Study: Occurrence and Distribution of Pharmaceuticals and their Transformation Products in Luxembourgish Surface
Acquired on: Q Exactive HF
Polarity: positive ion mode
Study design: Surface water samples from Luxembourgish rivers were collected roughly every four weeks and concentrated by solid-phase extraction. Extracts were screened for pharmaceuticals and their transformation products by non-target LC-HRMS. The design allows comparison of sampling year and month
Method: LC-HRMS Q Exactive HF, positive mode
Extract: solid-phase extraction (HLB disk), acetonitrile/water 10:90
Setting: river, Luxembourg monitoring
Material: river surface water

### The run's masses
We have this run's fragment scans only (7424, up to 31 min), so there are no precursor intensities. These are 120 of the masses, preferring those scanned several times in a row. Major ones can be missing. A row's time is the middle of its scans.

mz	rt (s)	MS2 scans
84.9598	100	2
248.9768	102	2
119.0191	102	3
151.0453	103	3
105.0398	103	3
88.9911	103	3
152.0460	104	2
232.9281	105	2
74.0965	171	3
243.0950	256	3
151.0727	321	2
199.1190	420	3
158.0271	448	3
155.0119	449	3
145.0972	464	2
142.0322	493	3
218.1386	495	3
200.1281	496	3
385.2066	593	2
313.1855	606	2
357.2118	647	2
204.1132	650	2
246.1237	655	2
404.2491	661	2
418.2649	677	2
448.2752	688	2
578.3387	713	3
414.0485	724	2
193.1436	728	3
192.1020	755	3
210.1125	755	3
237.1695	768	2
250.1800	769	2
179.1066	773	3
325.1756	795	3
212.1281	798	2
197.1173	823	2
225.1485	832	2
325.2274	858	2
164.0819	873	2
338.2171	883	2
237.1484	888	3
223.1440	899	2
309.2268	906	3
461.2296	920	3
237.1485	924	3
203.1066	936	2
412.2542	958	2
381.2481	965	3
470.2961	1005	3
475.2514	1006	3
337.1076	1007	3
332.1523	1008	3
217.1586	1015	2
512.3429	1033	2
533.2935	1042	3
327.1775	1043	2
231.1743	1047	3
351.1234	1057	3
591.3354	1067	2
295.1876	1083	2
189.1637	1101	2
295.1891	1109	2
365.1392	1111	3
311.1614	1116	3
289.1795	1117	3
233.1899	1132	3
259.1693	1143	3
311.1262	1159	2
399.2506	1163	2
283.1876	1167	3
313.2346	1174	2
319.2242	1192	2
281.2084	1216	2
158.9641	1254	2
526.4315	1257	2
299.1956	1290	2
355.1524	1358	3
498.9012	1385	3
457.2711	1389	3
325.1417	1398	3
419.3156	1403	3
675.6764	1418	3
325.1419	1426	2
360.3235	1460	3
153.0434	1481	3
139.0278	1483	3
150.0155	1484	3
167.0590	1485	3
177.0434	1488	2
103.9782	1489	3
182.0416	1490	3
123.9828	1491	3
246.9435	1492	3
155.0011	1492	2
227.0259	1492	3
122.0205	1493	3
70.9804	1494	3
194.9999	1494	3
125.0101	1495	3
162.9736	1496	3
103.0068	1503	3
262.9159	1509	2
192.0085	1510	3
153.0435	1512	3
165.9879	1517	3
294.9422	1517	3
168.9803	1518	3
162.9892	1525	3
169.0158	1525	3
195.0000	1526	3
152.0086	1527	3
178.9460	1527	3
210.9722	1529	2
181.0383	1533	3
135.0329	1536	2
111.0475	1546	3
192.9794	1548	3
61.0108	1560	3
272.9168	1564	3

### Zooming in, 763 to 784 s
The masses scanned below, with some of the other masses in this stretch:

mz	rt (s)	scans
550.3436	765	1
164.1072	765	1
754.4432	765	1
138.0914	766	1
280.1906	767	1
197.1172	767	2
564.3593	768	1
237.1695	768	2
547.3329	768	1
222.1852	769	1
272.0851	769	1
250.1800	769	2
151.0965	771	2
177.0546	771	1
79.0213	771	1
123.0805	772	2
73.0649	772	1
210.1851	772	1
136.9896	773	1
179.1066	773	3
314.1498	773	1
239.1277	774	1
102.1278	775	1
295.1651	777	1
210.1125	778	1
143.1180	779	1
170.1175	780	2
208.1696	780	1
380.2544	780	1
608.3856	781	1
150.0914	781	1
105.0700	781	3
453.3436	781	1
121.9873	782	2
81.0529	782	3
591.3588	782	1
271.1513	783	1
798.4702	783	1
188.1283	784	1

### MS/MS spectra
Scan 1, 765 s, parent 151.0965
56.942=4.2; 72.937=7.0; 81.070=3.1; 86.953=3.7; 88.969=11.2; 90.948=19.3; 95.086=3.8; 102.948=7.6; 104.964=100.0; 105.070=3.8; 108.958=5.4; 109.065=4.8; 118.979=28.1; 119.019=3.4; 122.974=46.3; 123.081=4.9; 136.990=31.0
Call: Ion C6H15O4+, likely [M+H]+ of C6H14O4; structure open. Much of the strong signal is not assigned to this ion.

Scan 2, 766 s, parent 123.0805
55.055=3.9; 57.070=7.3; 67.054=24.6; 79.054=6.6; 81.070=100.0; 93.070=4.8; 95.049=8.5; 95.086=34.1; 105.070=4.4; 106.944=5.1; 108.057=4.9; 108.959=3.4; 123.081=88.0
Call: Composition C8H11O+; not identified further. Class: Phenols.
Fragment ions: 123.081 = C8H11O+ (precursor); 105.070 = C8H9+ loss of H2O; 95.086 = C7H11+ loss of CO; 95.049 = C6H7O+ loss of C2H4; 93.070 = C7H9+ loss of CH2O; 81.070 = C6H9+ loss of C2H2O; 79.054 = C6H7+ loss of C2H4O; 67.054 = C5H7+ loss of C3H4O; 57.070 = C4H9+ loss of C4H2O

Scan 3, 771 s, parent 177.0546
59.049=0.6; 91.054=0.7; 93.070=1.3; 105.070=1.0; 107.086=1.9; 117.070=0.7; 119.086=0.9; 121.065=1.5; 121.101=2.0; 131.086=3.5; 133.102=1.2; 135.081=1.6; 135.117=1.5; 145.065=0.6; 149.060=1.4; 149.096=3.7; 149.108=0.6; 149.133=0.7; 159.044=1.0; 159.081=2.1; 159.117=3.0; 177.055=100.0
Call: Best ion formula, uncertain: C10H9O3+.

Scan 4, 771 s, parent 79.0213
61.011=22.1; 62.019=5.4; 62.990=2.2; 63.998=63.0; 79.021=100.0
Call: C2H6OS, seen as [M+H]+; assigned to Dimethyl sulfoxide, C[S+](C)[O-].
Structure candidates for C2H6OS [M+H]+, most likely first: Dimethyl sulfoxide, C[S+](C)[O-]: 0.90; something else: 0.10
Fragment ions: 79.021 = C2H7OS+ (precursor); 61.011 = C2H5S+ loss of H2O

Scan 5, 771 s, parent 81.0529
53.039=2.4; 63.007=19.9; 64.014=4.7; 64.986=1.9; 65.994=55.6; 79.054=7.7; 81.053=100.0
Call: Best ion formula, uncertain: C5H6N+. The selected precursor is its M+1 isotope peak.

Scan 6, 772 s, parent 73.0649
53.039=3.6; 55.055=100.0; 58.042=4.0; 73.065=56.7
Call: Ion C4H9O+, likely [M+H]+ of C4H8O; structure open.
Structure candidates for C4H8O [M+H]+, most likely first: Butanone, CCC(C)=O: 0.47; 2-methylpropanal, CC(C)C=O: 0.11; something else: 0.42
Fragment ions: 73.065 = C4H9O+ (precursor); 55.055 = C4H7+ loss of H2O

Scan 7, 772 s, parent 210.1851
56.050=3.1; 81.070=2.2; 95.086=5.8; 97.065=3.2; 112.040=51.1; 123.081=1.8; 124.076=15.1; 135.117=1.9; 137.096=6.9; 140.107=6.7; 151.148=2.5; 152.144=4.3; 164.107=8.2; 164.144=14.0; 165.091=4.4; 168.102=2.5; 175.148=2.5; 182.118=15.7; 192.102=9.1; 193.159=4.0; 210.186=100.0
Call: Best ion formula, uncertain: C13H24NO+.

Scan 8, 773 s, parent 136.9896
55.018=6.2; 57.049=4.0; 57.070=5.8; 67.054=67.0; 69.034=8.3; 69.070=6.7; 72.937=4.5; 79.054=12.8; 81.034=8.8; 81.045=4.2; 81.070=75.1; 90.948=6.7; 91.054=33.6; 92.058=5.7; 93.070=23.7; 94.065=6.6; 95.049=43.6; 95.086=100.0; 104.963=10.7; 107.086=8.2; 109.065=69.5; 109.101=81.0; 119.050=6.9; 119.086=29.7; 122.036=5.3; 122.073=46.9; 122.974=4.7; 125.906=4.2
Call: Probably not a sample metabolite as such: iron adduct ion, FeC2H9O3+. This scan alone may not settle the call.

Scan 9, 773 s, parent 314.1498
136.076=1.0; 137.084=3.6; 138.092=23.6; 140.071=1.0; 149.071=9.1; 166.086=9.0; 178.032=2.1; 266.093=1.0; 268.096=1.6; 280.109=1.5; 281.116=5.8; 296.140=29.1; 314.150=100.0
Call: Ion C17H20N3O3+, likely [M+H]+ of C17H19N3O3; structure open.
Fragment ions: 314.150 = C17H20N3O3+ (precursor); 296.140 = C17H18N3O2+ loss of H2O; 281.116 = C16H15N3O2+•; 280.109 = C16H14N3O2+; 166.086 = C9H12NO2+; 149.071 = C8H9N2O+; 138.092 = C8H12NO+; 137.084 = C8H11NO+•

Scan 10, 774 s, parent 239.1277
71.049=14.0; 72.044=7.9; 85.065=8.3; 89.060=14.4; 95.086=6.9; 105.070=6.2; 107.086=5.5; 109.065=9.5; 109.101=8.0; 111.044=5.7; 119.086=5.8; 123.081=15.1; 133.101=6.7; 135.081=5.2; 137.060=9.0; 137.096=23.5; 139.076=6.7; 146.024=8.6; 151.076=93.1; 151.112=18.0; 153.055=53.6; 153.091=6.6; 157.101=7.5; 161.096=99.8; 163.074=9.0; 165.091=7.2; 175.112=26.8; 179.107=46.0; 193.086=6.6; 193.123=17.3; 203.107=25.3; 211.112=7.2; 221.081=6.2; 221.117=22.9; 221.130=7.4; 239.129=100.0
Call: Ion C13H19O4+, likely [M+H]+ of C13H18O4; structure open.
Fragment ions: 239.129 = C13H19O4+ (precursor); 221.117 = C13H17O3+ loss of H2O; 203.107 = C13H15O2+ loss of 2 H2O; 193.123 = C12H17O2+ loss of CH2O2; 193.086 = C11H13O3+ loss of C2H6O; 179.107 = C11H15O2+ loss of C2H4O2; 175.112 = C12H15O+ loss of CH2O2 + H2O; 165.091 = C10H13O2+ loss of C3H6O2; 161.096 = C11H13O+ loss of C2H6O3; 157.101 = C12H13+; 153.091 = C9H13O2+ loss of C4H6O2; 153.055 = C8H9O3+ loss of C5H10O; 151.112 = C10H15O+ loss of C3H4O3; 151.076 = C9H11O2+ loss of C4H8O2; 139.076 = C8H11O2+; 137.096 = C9H13O+; 137.060 = C8H9O2+; 135.081 = C9H11O+; 133.101 = C10H13+; 123.081 = C8H11O+; 119.086 = C9H11+; 111.044 = C6H7O2+; 109.101 = C8H13+; 109.065 = C7H9O+; 107.086 = C8H11+; 105.070 = C8H9+; 95.086 = C7H11+; 89.060 = C4H9O2+; 85.065 = C5H9O+; 71.049 = C4H7O+

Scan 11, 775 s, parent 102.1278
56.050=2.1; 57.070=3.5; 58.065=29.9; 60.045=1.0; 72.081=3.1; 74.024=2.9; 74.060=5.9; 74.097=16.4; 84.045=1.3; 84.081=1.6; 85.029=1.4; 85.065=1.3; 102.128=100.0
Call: [M+H]+ of C6H15N; best candidate, uncertain: Triethylamine, CCN(CC)CC. Class: Organonitrogen compounds.
Structure candidates for C6H15N [M+H]+, most likely first: Triethylamine, CCN(CC)CC: 0.55; something else: 0.45
Fragment ions: 102.128 = C6H16N+ (precursor); 74.097 = C4H12N+ loss of C2H4; 72.081 = C4H10N+ loss of C2H6; 58.065 = C3H8N+ loss of C3H8; 57.070 = C4H9+ loss of C2H7N

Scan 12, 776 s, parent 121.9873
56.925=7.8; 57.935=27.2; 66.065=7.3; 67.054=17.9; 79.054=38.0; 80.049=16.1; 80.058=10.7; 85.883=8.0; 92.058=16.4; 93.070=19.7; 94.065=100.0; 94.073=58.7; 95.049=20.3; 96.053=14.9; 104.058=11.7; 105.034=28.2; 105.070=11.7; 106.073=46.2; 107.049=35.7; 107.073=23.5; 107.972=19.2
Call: Unknown.

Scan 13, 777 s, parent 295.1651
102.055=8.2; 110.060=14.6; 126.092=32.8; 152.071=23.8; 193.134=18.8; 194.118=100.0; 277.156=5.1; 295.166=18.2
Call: Best ion formula, uncertain: C15H23N2O4+.
Fragment ions: 295.166 = C15H23N2O4+ (precursor); 277.156 = C15H21N2O3+ loss of H2O; 194.118 = C11H16NO2+; 193.134 = C11H17N2O+; 152.071 = C8H10NO2+; 126.092 = C7H12NO+; 110.060 = C6H8NO+; 102.055 = C4H8NO2+

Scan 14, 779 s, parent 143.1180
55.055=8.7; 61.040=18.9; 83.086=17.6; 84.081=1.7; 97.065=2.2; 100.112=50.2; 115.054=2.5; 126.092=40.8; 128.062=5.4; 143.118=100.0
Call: Ion C7H15N2O+, likely [M+H]+ of C7H14N2O; structure open.
Fragment ions: 143.118 = C7H15N2O+ (precursor); 126.092 = C7H12NO+ loss of NH3; 100.112 = C6H14N+ loss of HNCO; 97.065 = C6H9O+ loss of CH6N2; 83.086 = C6H11+ loss of CH4N2O; 55.055 = C4H7+ loss of C3H8N2O

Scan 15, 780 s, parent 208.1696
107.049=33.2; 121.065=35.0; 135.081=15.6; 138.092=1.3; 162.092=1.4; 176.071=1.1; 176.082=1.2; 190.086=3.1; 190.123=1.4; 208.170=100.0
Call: Composition C13H22NO+; not identified further.
Fragment ions: 208.170 = C13H22NO+ (precursor); 135.081 = C9H11O+ loss of C4H11N; 121.065 = C8H9O+ loss of C5H13N; 107.049 = C7H7O+

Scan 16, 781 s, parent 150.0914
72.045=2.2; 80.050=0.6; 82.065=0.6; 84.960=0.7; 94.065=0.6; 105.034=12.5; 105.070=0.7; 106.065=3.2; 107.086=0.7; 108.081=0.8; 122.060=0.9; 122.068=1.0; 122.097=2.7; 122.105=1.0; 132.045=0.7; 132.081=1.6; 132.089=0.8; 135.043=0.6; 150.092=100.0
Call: Composition C9H12NO+; not identified further.
Fragment ions: 150.092 = C9H12NO+ (precursor); 132.081 = C9H10N+ loss of H2O; 122.097 = C8H12N+ loss of CO; 122.060 = C7H8NO+ loss of C2H4; 108.081 = C7H10N+ loss of C2H2O; 107.086 = C8H11+ loss of HNCO; 106.065 = C7H8N+ loss of C2H4O; 105.070 = C8H9+ loss of CH3NO; 105.034 = C7H5O+ loss of C2H7N; 94.065 = C6H8N+ loss of C3H4O; 82.065 = C5H8N+ loss of C4H4O; 80.050 = C5H6N+ loss of C4H6O; 72.045 = C3H6NO+ loss of C6H6

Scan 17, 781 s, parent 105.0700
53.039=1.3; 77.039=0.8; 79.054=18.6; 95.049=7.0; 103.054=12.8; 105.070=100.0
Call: Composition C8H9+; not identified further.

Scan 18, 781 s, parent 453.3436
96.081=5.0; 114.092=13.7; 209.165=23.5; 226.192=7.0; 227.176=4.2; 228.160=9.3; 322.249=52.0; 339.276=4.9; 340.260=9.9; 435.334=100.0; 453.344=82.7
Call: [M+H]+ of C24H44N4O4; best candidate, uncertain: O=C1CCCCCNC(=O)CCCCCNC(=O)CCCCCNC(=O)CCCCCN1.
Structure candidates for C24H44N4O4 [M+H]+, most likely first: O=C1CCCCCNC(=O)CCCCCNC(=O)CCCCCNC(=O)CCCCCN1: 0.63; something else: 0.37
Fragment ions: 453.344 = C24H45N4O4+ (precursor); 435.334 = C24H43N4O3+ loss of H2O; 340.260 = C18H34N3O3+; 339.276 = C18H35N4O2+; 322.249 = C18H32N3O2+; 228.160 = C12H22NO3+; 227.176 = C12H23N2O2+; 226.192 = C12H24N3O+; 209.165 = C12H21N2O+; 114.092 = C6H12NO+; 96.081 = C6H10N+

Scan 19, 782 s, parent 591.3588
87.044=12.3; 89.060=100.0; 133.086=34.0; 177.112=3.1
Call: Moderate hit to HO-PEG13-OH, C(COCCOCCOCCOCCO)OCCOCCOCCOCCOCCOCCOCCOCCO; C26H54O14 as [M+H]+. The formula is firmer than the structure.
Fragment ions: 177.112 = C8H17O4+; 133.086 = C6H13O3+; 89.060 = C4H9O2+; 87.044 = C4H7O2+

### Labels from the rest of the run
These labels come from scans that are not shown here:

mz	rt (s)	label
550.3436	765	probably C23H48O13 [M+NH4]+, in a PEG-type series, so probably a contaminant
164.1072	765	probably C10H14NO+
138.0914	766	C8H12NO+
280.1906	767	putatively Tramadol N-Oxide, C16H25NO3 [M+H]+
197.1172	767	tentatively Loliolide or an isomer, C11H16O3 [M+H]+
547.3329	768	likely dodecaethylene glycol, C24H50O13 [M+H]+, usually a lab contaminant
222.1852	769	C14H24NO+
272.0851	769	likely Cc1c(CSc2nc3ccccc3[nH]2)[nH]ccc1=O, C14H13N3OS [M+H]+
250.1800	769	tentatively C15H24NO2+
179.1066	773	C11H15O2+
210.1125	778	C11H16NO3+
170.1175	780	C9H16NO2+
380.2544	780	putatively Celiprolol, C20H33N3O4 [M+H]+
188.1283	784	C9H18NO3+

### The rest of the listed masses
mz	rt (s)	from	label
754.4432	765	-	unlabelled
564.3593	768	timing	probably [M+NH4]+ of the molecule that gives 547.3329 (likely dodecaethylene glycol), usually a lab contaminant
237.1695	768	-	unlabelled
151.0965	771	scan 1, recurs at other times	probably C6H14O4 [M+H]+ (the spectrum may be mixed) (perhaps background, or a peak's tail)
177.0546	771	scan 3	tentatively C10H9O3+
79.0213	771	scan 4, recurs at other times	Dimethyl sulfoxide, C2H6OS [M+H]+, usually a lab contaminant (perhaps background, or a peak's tail)
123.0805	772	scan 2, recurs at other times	C8H11O+ (perhaps background, or a peak's tail)
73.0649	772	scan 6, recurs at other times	probably C4H8O [M+H]+ (perhaps background, or a peak's tail)
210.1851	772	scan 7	tentatively C13H24NO+
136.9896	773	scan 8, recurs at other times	probably an iron adduct ion (perhaps background, or a peak's tail)
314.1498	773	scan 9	probably C17H19N3O3 [M+H]+
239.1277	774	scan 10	probably C13H18O4 [M+H]+
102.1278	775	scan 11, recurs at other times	tentatively Triethylamine, C6H15N [M+H]+, usually a lab contaminant (perhaps background, or a peak's tail)
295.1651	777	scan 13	tentatively C15H23N2O4+
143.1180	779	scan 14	probably C7H14N2O [M+H]+
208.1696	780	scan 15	C13H22NO+
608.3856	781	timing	probably [M+NH4]+ of the molecule that gives 591.3588 (tentatively HO-PEG13-OH or an isomer), usually a lab contaminant
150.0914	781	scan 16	C9H12NO+
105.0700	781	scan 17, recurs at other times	probably C8H9+ (perhaps background, or a peak's tail)
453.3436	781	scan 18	tentatively O=C1CCCCCNC(=O)CCCCCNC(=O)CCCCCNC(=O)CCCCCN1, C24H44N4O4 [M+H]+, usually a lab contaminant
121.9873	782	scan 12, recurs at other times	unlabelled (perhaps background, or a peak's tail)
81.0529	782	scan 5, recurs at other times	perhaps an isotope peak of C5H6N+ (perhaps background, or a peak's tail)
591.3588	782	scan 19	tentatively HO-PEG13-OH or an isomer, C26H54O14 [M+H]+, usually a lab contaminant
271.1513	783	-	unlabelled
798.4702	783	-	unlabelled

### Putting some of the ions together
- At 768 s, 2 masses probably come from one molecule, likely dodecaethylene glycol (C24H50O13), usually a lab contaminant: 547.3329 [M+H]+ and 564.3593 [M+NH4]+.
- At 782 s, 2 masses probably come from one molecule, tentatively HO-PEG13-OH or an isomer (C26H54O14), usually a lab contaminant: 591.3588 [M+H]+ and 608.3856 [M+NH4]+.